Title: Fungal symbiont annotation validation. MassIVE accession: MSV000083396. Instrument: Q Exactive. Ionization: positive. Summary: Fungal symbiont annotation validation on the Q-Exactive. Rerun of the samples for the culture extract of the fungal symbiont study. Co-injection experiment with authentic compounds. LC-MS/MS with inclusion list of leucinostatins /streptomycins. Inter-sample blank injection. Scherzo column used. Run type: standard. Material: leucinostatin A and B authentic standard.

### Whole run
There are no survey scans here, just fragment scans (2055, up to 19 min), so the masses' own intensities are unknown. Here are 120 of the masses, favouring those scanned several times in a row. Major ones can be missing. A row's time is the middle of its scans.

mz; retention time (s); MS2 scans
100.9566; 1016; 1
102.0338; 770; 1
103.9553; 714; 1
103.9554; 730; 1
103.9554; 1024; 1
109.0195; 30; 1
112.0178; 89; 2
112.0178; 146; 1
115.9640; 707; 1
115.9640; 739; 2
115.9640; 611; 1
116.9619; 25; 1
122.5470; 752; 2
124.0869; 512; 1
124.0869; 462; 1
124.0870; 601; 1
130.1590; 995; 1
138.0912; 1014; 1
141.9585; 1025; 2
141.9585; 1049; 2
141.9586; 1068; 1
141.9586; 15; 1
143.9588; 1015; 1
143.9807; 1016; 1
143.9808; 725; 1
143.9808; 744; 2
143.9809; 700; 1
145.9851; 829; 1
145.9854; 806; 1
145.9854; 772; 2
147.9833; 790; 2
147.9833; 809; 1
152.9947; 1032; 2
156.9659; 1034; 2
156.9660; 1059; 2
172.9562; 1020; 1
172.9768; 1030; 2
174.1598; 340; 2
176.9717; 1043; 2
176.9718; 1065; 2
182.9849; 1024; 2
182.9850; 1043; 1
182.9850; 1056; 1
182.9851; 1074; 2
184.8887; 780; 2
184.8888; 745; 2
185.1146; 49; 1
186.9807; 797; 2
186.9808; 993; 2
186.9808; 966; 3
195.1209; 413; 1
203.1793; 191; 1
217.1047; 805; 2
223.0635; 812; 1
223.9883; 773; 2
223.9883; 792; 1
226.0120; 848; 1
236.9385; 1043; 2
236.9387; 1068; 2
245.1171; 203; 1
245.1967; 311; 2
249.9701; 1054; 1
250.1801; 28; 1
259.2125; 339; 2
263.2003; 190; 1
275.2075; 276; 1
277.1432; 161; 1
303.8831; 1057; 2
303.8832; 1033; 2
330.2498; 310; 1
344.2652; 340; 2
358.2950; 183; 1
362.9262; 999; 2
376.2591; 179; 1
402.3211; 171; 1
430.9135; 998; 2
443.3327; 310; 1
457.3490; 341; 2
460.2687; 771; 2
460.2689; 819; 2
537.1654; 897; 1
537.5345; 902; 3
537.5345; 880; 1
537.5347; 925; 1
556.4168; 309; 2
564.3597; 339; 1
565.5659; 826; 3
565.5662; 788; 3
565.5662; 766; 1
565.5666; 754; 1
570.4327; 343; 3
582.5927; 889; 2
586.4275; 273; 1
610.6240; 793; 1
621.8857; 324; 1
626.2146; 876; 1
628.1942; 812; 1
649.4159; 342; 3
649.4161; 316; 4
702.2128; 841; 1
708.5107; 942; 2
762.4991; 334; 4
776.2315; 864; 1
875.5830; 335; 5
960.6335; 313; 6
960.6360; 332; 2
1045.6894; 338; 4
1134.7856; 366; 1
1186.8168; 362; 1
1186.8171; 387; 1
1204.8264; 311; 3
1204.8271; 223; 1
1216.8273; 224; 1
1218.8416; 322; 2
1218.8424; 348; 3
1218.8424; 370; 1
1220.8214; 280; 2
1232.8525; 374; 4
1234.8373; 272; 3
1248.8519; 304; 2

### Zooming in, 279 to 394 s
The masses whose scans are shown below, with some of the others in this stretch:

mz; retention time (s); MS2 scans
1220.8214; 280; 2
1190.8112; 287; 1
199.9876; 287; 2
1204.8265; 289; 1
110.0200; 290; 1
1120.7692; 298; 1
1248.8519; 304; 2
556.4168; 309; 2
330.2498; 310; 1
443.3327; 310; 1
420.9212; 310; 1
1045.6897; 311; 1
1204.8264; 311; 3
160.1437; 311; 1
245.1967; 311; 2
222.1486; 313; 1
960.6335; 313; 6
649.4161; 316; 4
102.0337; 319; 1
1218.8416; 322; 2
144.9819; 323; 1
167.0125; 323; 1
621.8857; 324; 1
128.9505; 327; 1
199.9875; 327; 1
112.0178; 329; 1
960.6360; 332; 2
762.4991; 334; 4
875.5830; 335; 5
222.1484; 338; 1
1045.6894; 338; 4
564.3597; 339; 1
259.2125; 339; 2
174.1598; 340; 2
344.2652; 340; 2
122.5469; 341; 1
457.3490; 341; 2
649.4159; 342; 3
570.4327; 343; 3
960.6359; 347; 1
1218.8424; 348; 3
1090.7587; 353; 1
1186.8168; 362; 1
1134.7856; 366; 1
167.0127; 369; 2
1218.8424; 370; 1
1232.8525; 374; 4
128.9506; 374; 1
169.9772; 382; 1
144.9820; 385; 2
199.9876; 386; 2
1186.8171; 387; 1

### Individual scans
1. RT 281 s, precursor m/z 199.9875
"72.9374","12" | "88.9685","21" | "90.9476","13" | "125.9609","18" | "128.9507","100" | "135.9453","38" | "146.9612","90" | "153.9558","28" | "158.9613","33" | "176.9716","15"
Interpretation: Reads as inorganic or metal-containing ion.

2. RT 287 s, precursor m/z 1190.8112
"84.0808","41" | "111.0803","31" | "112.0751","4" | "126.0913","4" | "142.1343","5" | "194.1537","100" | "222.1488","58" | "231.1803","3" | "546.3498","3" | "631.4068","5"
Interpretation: [M+H]+ of C60H107N11O13: CCC(=O)CC(O)CC(C)CC(NC(=O)C1CC(C)CN1C(=O)C=CC(C)CC)C(=O)NC(C(=O)NC(C)(C)C(=O)NC(CC(C)C)C(=O)NC(CC(C)C)C(=O)NC(C)(C)C(=O)NC(C)(C)C(=O)NCCC(=O)NC(C)CN)C(O)C(C)C, or an isomer much like it. Class: Peptidomimetics.
Peaks: 84.0808 C5H10N+; 111.0803 C7H11O+; 112.0751 C6H10NO+; 126.0913 C7H12NO+; 142.1343 C7H16N3+; 194.1537 C12H20NO+; 222.1488 C13H20NO2+

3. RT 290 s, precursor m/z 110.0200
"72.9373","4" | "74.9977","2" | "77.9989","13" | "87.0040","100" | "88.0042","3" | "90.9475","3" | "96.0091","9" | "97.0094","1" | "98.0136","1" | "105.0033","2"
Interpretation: Reads as inorganic or metal-containing ion.

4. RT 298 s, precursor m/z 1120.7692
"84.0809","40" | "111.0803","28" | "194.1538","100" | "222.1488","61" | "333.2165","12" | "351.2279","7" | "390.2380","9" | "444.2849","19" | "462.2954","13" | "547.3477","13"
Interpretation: The ion is C56H102N11O12+. Class: Peptidomimetics.
Peaks: 84.0809 C5H10N+; 111.0803 C7H11O+; 194.1538 C12H20NO+; 222.1488 C13H20NO2+; 333.2165 C19H29N2O3+; 390.2380 C21H32N3O4+; 444.2849 C25H38N3O4+; 462.2954 C25H40N3O5+

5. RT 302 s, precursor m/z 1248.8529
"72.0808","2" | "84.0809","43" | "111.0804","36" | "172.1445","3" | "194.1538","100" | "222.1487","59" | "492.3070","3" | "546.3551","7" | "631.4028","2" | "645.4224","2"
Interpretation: The ion is C63H114N11O14+. Class: Peptidomimetics.
Peaks: 84.0809 C5H10N+; 111.0804 C7H11O+; 194.1538 C12H20NO+; 222.1487 C13H20NO2+

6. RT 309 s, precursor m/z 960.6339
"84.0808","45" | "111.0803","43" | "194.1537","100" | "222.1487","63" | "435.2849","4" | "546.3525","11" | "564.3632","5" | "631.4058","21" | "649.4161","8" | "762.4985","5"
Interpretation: No confident formula. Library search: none.

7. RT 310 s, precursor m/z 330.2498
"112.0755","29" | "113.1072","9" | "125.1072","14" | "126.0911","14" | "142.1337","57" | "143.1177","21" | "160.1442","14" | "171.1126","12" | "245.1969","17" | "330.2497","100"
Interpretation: No confident formula. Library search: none.

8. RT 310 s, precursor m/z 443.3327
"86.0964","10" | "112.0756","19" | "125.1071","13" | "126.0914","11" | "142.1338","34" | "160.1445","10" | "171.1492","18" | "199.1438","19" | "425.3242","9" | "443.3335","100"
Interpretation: No confident formula. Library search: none.

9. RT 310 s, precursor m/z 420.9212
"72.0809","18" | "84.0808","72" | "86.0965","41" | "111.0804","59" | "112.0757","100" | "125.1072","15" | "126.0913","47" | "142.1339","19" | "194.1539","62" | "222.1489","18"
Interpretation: No confident formula. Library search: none.

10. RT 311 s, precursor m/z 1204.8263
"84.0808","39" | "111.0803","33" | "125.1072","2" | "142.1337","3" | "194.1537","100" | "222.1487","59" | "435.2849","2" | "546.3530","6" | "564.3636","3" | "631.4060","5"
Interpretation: C61H109N11O13, seen as [M+H]+. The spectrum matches Leucinostatin B, CCC(=O)CC(O)CC(C)CC(NC(=O)C1CC(C)CN1C(=O)C=CC(C)CC)C(=O)NC(C(=O)NC(C)(C)C(=O)NC(CC(C)C)C(=O)NC(CC(C)C)C(=O)NC(C)(C)C(=O)NC(C)(C)C(=O)NCCC(=O)NC(C)CNC)C(O)C(C)C (MSI level 2). No standard was run, so an isomer is possible. Class: Organic acids and derivatives > Carboxylic acids and derivatives.
Peaks: 84.0808 C5H10N+; 111.0803 C7H11O+; 125.1072 C7H13N2+; 142.1337 C7H16N3+; 194.1537 C12H20NO+; 222.1487 C13H20NO2+; 435.2849 C24H39N2O5+

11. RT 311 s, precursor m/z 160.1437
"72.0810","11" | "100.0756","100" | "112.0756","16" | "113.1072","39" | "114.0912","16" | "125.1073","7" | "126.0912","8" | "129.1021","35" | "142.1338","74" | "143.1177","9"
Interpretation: Ion C7H18N3O+, likely [M+H]+ of C7H17N3O; structure open.
Peaks: 72.0810 C4H10N+ loss of C3H8N2O; 100.0756 C5H10NO+ loss of C2H8N2; 113.1072 C6H13N2+ loss of CH5NO; 114.0912 C6H12NO+ loss of CH6N2; 125.1073 C7H13N2+ loss of H2O + NH3; 129.1021 C6H13N2O+ loss of CH5N; 142.1338 C7H16N3+ loss of H2O; 143.1177 C7H15N2O+ loss of NH3

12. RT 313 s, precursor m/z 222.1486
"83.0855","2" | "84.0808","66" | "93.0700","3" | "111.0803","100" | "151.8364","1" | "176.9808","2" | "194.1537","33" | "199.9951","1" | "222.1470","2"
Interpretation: Best ion formula, uncertain: C13H20NO2+. May be an in-source fragment.
Peaks: 84.0808 C5H10N+; 111.0803 C7H11O+; 194.1537 C12H20NO+ loss of CO; 222.1470 C13H20NO2+ (precursor)

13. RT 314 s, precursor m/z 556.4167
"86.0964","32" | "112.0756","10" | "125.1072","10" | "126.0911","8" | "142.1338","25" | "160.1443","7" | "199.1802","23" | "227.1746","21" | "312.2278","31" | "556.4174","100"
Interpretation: No confident formula. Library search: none.

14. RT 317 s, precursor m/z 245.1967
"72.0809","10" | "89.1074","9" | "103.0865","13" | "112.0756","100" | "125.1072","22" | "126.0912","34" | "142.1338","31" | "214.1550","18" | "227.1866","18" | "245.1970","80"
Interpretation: Level 4: C11H25N4O2+.
Peaks: 72.0809 C4H10N+; 89.1074 C4H13N2+; 103.0865 C4H11N2O+; 112.0756 C6H10NO+; 125.1072 C7H13N2+; 126.0912 C7H12NO+; 142.1338 C7H16N3+; 214.1550 C10H20N3O2+ loss of CH5N; 227.1866 C11H23N4O+ loss of H2O; 245.1970 C11H25N4O2+ (precursor)

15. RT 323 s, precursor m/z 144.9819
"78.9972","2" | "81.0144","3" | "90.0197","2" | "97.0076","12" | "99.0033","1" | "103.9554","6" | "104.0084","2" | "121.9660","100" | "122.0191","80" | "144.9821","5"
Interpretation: Reads as inorganic or metal-containing ion. A better scan would help confirm this.

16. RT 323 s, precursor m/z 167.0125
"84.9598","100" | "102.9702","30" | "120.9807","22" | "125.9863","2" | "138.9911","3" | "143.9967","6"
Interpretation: Reads as inorganic or metal-containing ion.

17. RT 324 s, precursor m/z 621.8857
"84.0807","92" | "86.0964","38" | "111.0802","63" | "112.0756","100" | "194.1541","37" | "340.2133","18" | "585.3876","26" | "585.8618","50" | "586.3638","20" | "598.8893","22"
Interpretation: No confident formula. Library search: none.

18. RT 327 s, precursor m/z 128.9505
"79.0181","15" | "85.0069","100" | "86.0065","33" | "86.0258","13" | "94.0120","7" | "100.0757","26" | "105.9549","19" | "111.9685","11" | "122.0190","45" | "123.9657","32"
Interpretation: No confident formula. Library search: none.

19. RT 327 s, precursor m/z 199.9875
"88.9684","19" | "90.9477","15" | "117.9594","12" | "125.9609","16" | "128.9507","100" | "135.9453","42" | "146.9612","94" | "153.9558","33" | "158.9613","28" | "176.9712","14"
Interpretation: Reads as inorganic or metal-containing ion.

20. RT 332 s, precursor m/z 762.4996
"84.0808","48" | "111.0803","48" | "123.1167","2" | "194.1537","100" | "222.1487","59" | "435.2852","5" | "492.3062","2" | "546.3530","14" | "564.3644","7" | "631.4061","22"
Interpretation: No confident formula. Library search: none.

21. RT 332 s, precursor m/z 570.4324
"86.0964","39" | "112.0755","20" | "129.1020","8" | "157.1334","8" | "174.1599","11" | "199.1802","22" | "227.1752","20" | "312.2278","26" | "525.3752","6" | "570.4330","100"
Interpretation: Neutral losses: C2H7N to 525.3752. No confident formula. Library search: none.

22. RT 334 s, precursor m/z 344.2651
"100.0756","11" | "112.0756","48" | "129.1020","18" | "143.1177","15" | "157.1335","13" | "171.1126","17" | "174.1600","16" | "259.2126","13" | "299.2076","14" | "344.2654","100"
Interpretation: Neutral losses: C2H7N to 299.2076. No confident formula. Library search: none.

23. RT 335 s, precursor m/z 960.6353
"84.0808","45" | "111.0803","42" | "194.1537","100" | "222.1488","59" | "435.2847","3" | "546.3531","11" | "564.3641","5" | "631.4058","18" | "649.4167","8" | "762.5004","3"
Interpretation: No confident formula. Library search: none.

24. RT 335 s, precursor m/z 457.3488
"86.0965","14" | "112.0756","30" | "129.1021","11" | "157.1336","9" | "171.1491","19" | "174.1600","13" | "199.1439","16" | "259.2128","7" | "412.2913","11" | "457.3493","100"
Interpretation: Neutral losses: C2H7N to 412.2913. No confident formula. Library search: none.

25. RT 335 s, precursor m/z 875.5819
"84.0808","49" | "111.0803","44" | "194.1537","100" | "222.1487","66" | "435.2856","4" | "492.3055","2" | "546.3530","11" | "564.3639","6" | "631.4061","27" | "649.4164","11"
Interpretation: No confident formula. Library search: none.

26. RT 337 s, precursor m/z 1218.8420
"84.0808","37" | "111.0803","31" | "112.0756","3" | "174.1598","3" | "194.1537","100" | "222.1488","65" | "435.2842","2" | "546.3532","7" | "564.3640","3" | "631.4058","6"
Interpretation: Putatively Leucinostatin A (C62H111N11O13, [M+H]+): CCC(=O)CC(O)CC(C)CC(NC(=O)C1CC(C)CN1C(=O)C=CC(C)CC)C(=O)NC(C(=O)NC(C)(C)C(=O)NC(CC(C)C)C(=O)NC(CC(C)C)C(=O)NC(C)(C)C(=O)NC(C)(C)C(=O)NCCC(=O)NC(C)CN(C)C)C(O)C(C)C Isomers are not excluded.
Peaks: 84.0808 C5H10N+; 111.0803 C7H11O+; 112.0756 C6H10NO+; 174.1598 C8H20N3O+; 194.1537 C12H20NO+; 222.1488 C13H20NO2+; 435.2842 C24H39N2O5+

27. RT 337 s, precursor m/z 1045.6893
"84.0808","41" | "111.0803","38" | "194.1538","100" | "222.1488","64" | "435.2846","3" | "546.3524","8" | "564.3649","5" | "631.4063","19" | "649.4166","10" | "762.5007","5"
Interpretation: No confident formula. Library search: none.

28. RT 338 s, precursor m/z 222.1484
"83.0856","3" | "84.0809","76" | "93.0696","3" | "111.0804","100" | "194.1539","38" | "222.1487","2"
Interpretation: Best ion formula, uncertain: C13H20NO2+. May be an in-source fragment.
Peaks: 84.0809 C5H10N+; 111.0804 C7H11O+; 194.1539 C12H20NO+ loss of CO; 222.1487 C13H20NO2+ (precursor)

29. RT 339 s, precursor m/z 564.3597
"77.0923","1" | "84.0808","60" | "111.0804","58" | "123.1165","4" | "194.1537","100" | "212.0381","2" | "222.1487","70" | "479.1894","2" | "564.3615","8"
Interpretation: Formula candidates: C35H51NO3P+, score 0.13. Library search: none.

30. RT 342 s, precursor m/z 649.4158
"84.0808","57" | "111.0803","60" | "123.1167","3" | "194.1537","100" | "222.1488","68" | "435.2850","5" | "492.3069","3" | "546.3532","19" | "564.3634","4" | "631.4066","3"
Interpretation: Formula candidates: C34H57N4O8+, score 0.55. Top candidate: [M+H]+ of C34H56N4O8. If C34H57N4O8+: fragments: 546.3532 C30H48N3O6+, 435.2850 C24H39N2O5+, 222.1488 C13H20NO2+, 194.1537 C12H20NO+, 111.0803 C7H11O+, 84.0808 C5H10N+. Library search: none.

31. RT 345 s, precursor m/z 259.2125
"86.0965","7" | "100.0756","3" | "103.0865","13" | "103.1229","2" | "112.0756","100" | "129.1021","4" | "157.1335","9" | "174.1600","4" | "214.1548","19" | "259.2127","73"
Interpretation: Neutral losses: C2H7N to 214.1548. Formula candidates: C12H27N4O2+, score 0.58. Top candidate: [M+H]+ of C12H26N4O2. If C12H27N4O2+: fragments: 214.1548 C10H20N3O2+, 157.1335 C8H17N2O+, 129.1021 C6H13N2O+, 112.0756 C6H10NO+, 103.0865 C4H11N2O+, 86.0965 C5H12N+. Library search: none.

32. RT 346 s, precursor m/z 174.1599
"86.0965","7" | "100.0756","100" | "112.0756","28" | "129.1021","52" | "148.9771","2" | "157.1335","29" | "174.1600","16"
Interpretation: The ion is C8H20N3O+.
Peaks: 86.0965 C5H12N+ loss of C3H8N2O; 100.0756 C5H10NO+ loss of C3H10N2; 129.1021 C6H13N2O+ loss of C2H7N; 157.1335 C8H17N2O+ loss of NH3; 174.1600 C8H20N3O+ (precursor)

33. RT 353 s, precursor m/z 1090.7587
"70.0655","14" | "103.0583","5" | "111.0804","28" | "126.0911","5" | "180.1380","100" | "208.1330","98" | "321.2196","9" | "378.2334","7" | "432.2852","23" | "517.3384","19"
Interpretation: [M+H]+ of C55H99N11O11; a weak lead is CCC(C)C=CC(=O)N1CCCC1C(=O)NC(CC(C)C)C(=O)NC(C(=O)NC(C)(C)C(=O)NC(CC(C)C)C(=O)NC(CC(C)C)C(=O)NC(C)(C)C(=O)NC(C)(C)C(=O)NCCC(=O)NC(C)CNC)C(O)C(C)C or something close to it. Class: Peptidomimetics.
Peaks: 70.0655 C4H8N+; 111.0804 C7H11O+; 126.0911 C7H12NO+; 180.1380 C11H18NO+; 208.1330 C12H18NO2+; 432.2852 C24H38N3O4+

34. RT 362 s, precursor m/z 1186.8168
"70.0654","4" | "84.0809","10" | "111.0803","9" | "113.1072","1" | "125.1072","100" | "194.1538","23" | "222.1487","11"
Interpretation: The ion is C61H108N11O12+. Class: Peptidomimetics.
Peaks: 70.0654 C4H8N+; 84.0809 C5H10N+; 111.0803 C7H11O+; 125.1072 C7H13N2+; 194.1538 C12H20NO+; 222.1487 C13H20NO2+

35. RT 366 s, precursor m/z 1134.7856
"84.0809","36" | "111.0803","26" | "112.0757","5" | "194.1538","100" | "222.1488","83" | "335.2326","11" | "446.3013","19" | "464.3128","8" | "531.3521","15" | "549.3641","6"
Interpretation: [M+H]+ of C57H103N11O12; a weak lead is CCC(C)C=CC(=O)N1CC(C)CC1C(=O)NC(CC(C)C)C(=O)NC(C(=O)NC(C)(C)C(=O)NC(CC(C)C)C(=O)NC(CC(C)C)C(=O)NC(C)(C)C(=O)NC(C)(C)C(=O)NCCC(=O)NC(C)CCCON)C(O)C(C)C or something close to it.
Structure candidates for C57H103N11O12 [M+H]+, most likely first: CCC(C)C=CC(=O)N1CC(C)CC1C(=O)NC(CC(C)C)C(=O)NC(C(=O)NC(C)(C)C(=O)NC(CC(C)C)C(=O)NC(CC(C)C)C(=O)NC(C)(C)C(=O)NC(C)(C)C(=O)NCCC(=O)NC(C)CCCON)C(O)C(C)C 0.16; CCC(C)C=CC(=O)N1CC(C)CC1C(=O)NC(CC(C)C)C(=O)NC(C(=O)NC(C)(C)C(=O)NC(CC(C)C)C(=O)NC(CC(C)C)C(=O)NC(C)(C)C(=O)NC(C)(C)C(=O)NCCC(=O)NC(C)C[N+](C)(C)[O-])C(O)C(C)C 0.16; CCC(C)C=CC(=O)N1CC(C)CC1C(=O)NC(CC(C)C)C(=O)NC(C(=O)NC(C)(C)C(=O)NC(CC(C)C)C(=O)NC(CC(C)C)C(=O)NC(C)(C)C(=O)NC(C)(C)C(=O)NCCC(=O)N(O)C(C)CN(C)C)C(O)C(C)C 0.03; CCC(C)C=CC(=O)N1CC(C)CC1C(=O)NC(CC(C)CO)C(=O)NC(C(=O)NC(C)(C)C(=O)NC(CC(C)C)C(=O)NC(CC(C)C)C(=O)NC(C)(C)C(=O)NC(C)(C)C(=O)NCCC(=O)NC(C)CN(C)C)C(O)C(C)C (in silico) 0.03; none of these 0.62
Peaks: 84.0809 C5H10N+; 111.0803 C7H11O+; 112.0757 C6H10NO+; 194.1538 C12H20NO+; 222.1488 C13H20NO2+; 335.2326 C19H31N2O3+

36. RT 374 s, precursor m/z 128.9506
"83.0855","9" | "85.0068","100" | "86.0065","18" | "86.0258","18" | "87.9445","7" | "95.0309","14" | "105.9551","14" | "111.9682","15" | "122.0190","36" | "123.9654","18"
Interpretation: No confident formula. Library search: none.

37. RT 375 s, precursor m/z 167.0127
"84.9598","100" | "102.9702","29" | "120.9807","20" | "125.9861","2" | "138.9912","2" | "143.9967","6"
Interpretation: Reads as inorganic or metal-containing ion.

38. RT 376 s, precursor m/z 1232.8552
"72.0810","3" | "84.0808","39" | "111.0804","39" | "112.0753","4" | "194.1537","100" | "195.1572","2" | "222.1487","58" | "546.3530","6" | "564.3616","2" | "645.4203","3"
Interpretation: The ion is C63H114N11O13+. Class: Peptidomimetics.
Peaks: 84.0808 C5H10N+; 111.0804 C7H11O+; 194.1537 C12H20NO+; 222.1487 C13H20NO2+

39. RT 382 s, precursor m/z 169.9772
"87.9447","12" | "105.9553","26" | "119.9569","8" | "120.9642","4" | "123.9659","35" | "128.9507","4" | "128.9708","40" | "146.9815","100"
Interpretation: Reads as inorganic or metal-containing ion.

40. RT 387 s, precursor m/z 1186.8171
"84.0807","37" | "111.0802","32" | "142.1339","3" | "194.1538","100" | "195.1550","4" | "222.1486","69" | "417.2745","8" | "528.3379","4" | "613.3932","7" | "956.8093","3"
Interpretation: [M+H]+ of C61H107N11O12; a weak lead is CCC(=O)C=CCC(C)CC(NC(=O)C1CC(C)CN1C(=O)C=CC(C)CC)C(=O)NC(C(=O)NC(C)(C)C(=O)NC(CC(C)C)C(=O)NC(CC(C)C)C(=O)NC(C)(C)C(=O)NC(C)(C)C(=O)NCCC(=O)NC(C)CNC)C(O)C(C)C or something close to it. Class: Peptidomimetics.
Structure candidates, most likely first: CCC(=O)C=CCC(C)CC(NC(=O)C1CC(C)CN1C(=O)C=CC(C)CC)C(=O)NC(C(=O)NC(C)(C)C(=O)NC(CC(C)C)C(=O)NC(CC(C)C)C(=O)NC(C)(C)C(=O)NC(C)(C)C(=O)NCCC(=O)NC(C)CNC)C(O)C(C)C as [M+H]+ 0.42; Leucinostatin B, CCC(=O)CC(O)CC(C)CC(NC(=O)C1CC(C)CN1C(=O)C=CC(C)CC)C(=O)NC(C(=O)NC(C)(C)C(=O)NC(CC(C)C)C(=O)NC(CC(C)C)C(=O)NC(C)(C)C(=O)NC(C)(C)C(=O)NCCC(=O)NC(C)CNC)C(O)C(C)C as [M+H-H2O]+ 0.31; none of these 0.27
Peaks: 84.0807 C5H10N+; 111.0802 C7H11O+; 194.1538 C12H20NO+; 222.1486 C13H20NO2+; 417.2745 C24H37N2O4+

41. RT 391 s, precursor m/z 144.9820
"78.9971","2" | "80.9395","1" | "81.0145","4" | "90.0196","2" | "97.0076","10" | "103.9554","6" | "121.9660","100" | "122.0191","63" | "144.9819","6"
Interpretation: Reads as inorganic or metal-containing ion.

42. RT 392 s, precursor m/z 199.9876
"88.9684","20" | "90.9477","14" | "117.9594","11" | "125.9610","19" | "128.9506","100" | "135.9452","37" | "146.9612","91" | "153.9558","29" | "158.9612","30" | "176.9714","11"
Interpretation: Reads as inorganic or metal-containing ion.

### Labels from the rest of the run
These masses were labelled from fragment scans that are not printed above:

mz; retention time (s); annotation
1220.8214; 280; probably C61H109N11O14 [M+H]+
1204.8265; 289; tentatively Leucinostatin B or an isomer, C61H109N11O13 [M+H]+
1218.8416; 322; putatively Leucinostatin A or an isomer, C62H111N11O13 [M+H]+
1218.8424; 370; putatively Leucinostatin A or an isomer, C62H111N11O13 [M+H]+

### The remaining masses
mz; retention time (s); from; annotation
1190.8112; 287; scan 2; CCC(=O)CC(O)CC(C)CC(NC(=O)C1CC(C)CN1C(=O)C=CC(C)CC)C(=O)NC(C(=O)NC(C)(C)C(=O)NC(CC(C)C)C(=O)NC(CC(C)C)C(=O)NC(C)(C)C(=O)NC(C)(C)C(=O)NCCC(=O)NC(C)CN)C(O)C(C)C or an isomer, C60H107N11O13 [M+H]+
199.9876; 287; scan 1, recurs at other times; probably an inorganic or metal-containing ion (perhaps background, or a peak's tail)
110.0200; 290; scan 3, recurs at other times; probably an inorganic or metal-containing ion (perhaps background, or a peak's tail)
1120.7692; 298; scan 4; C56H102N11O12+
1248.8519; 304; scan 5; C63H114N11O14+
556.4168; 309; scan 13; no label
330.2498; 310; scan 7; no label
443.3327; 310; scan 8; no label
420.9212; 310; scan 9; no label
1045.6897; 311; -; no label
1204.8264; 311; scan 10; putatively Leucinostatin B or an isomer, C61H109N11O13 [M+H]+
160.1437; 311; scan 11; probably C7H17N3O [M+H]+
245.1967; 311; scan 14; C11H25N4O2+
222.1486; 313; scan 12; tentatively C13H20NO2+
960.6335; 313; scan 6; no label
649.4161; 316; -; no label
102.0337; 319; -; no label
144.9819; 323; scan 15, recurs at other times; probably an inorganic or metal-containing ion (perhaps background, or a peak's tail)
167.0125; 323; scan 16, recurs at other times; probably an inorganic or metal-containing ion (perhaps background, or a peak's tail)
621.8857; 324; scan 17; no label
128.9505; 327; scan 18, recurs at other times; no label (perhaps background, or a peak's tail)
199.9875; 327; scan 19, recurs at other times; probably an inorganic or metal-containing ion (perhaps background, or a peak's tail)
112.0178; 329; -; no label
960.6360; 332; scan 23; no label
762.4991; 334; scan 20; no label
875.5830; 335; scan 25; no label
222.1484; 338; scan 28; tentatively C13H20NO2+
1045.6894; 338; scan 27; no label
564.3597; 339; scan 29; no label
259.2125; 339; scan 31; no label
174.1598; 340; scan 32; C8H20N3O+
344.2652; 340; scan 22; no label
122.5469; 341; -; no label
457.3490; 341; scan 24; no label
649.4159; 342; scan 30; no label
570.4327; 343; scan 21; no label
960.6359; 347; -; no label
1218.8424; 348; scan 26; putatively Leucinostatin A or an isomer, C62H111N11O13 [M+H]+
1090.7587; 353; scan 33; tentatively CCC(C)C=CC(=O)N1CCCC1C(=O)NC(CC(C)C)C(=O)NC(C(=O)NC(C)(C)C(=O)NC(CC(C)C)C(=O)NC(CC(C)C)C(=O)NC(C)(C)C(=O)NC(C)(C)C(=O)NCCC(=O)NC(C)CNC)C(O)C(C)C or an isomer, C55H99N11O11 [M+H]+
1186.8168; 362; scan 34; C61H108N11O12+
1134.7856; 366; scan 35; tentatively CCC(C)C=CC(=O)N1CC(C)CC1C(=O)NC(CC(C)C)C(=O)NC(C(=O)NC(C)(C)C(=O)NC(CC(C)C)C(=O)NC(CC(C)C)C(=O)NC(C)(C)C(=O)NC(C)(C)C(=O)NCCC(=O)NC(C)CCCON)C(O)C(C)C or an isomer, C57H103N11O12 [M+H]+
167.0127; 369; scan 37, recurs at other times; probably an inorganic or metal-containing ion (perhaps background, or a peak's tail)
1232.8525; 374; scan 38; C63H114N11O13+
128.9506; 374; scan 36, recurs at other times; no label (perhaps background, or a peak's tail)
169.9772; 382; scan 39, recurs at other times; probably an inorganic or metal-containing ion (perhaps background, or a peak's tail)
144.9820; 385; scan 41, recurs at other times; probably an inorganic or metal-containing ion (perhaps background, or a peak's tail)
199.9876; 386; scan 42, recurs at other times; probably an inorganic or metal-containing ion (perhaps background, or a peak's tail)
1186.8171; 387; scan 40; tentatively CCC(=O)C=CCC(C)CC(NC(=O)C1CC(C)CN1C(=O)C=CC(C)CC)C(=O)NC(C(=O)NC(C)(C)C(=O)NC(CC(C)C)C(=O)NC(CC(C)C)C(=O)NC(C)(C)C(=O)NC(C)(C)C(=O)NCCC(=O)NC(C)CNC)C(O)C(C)C or an isomer, C61H107N11O12 [M+H]+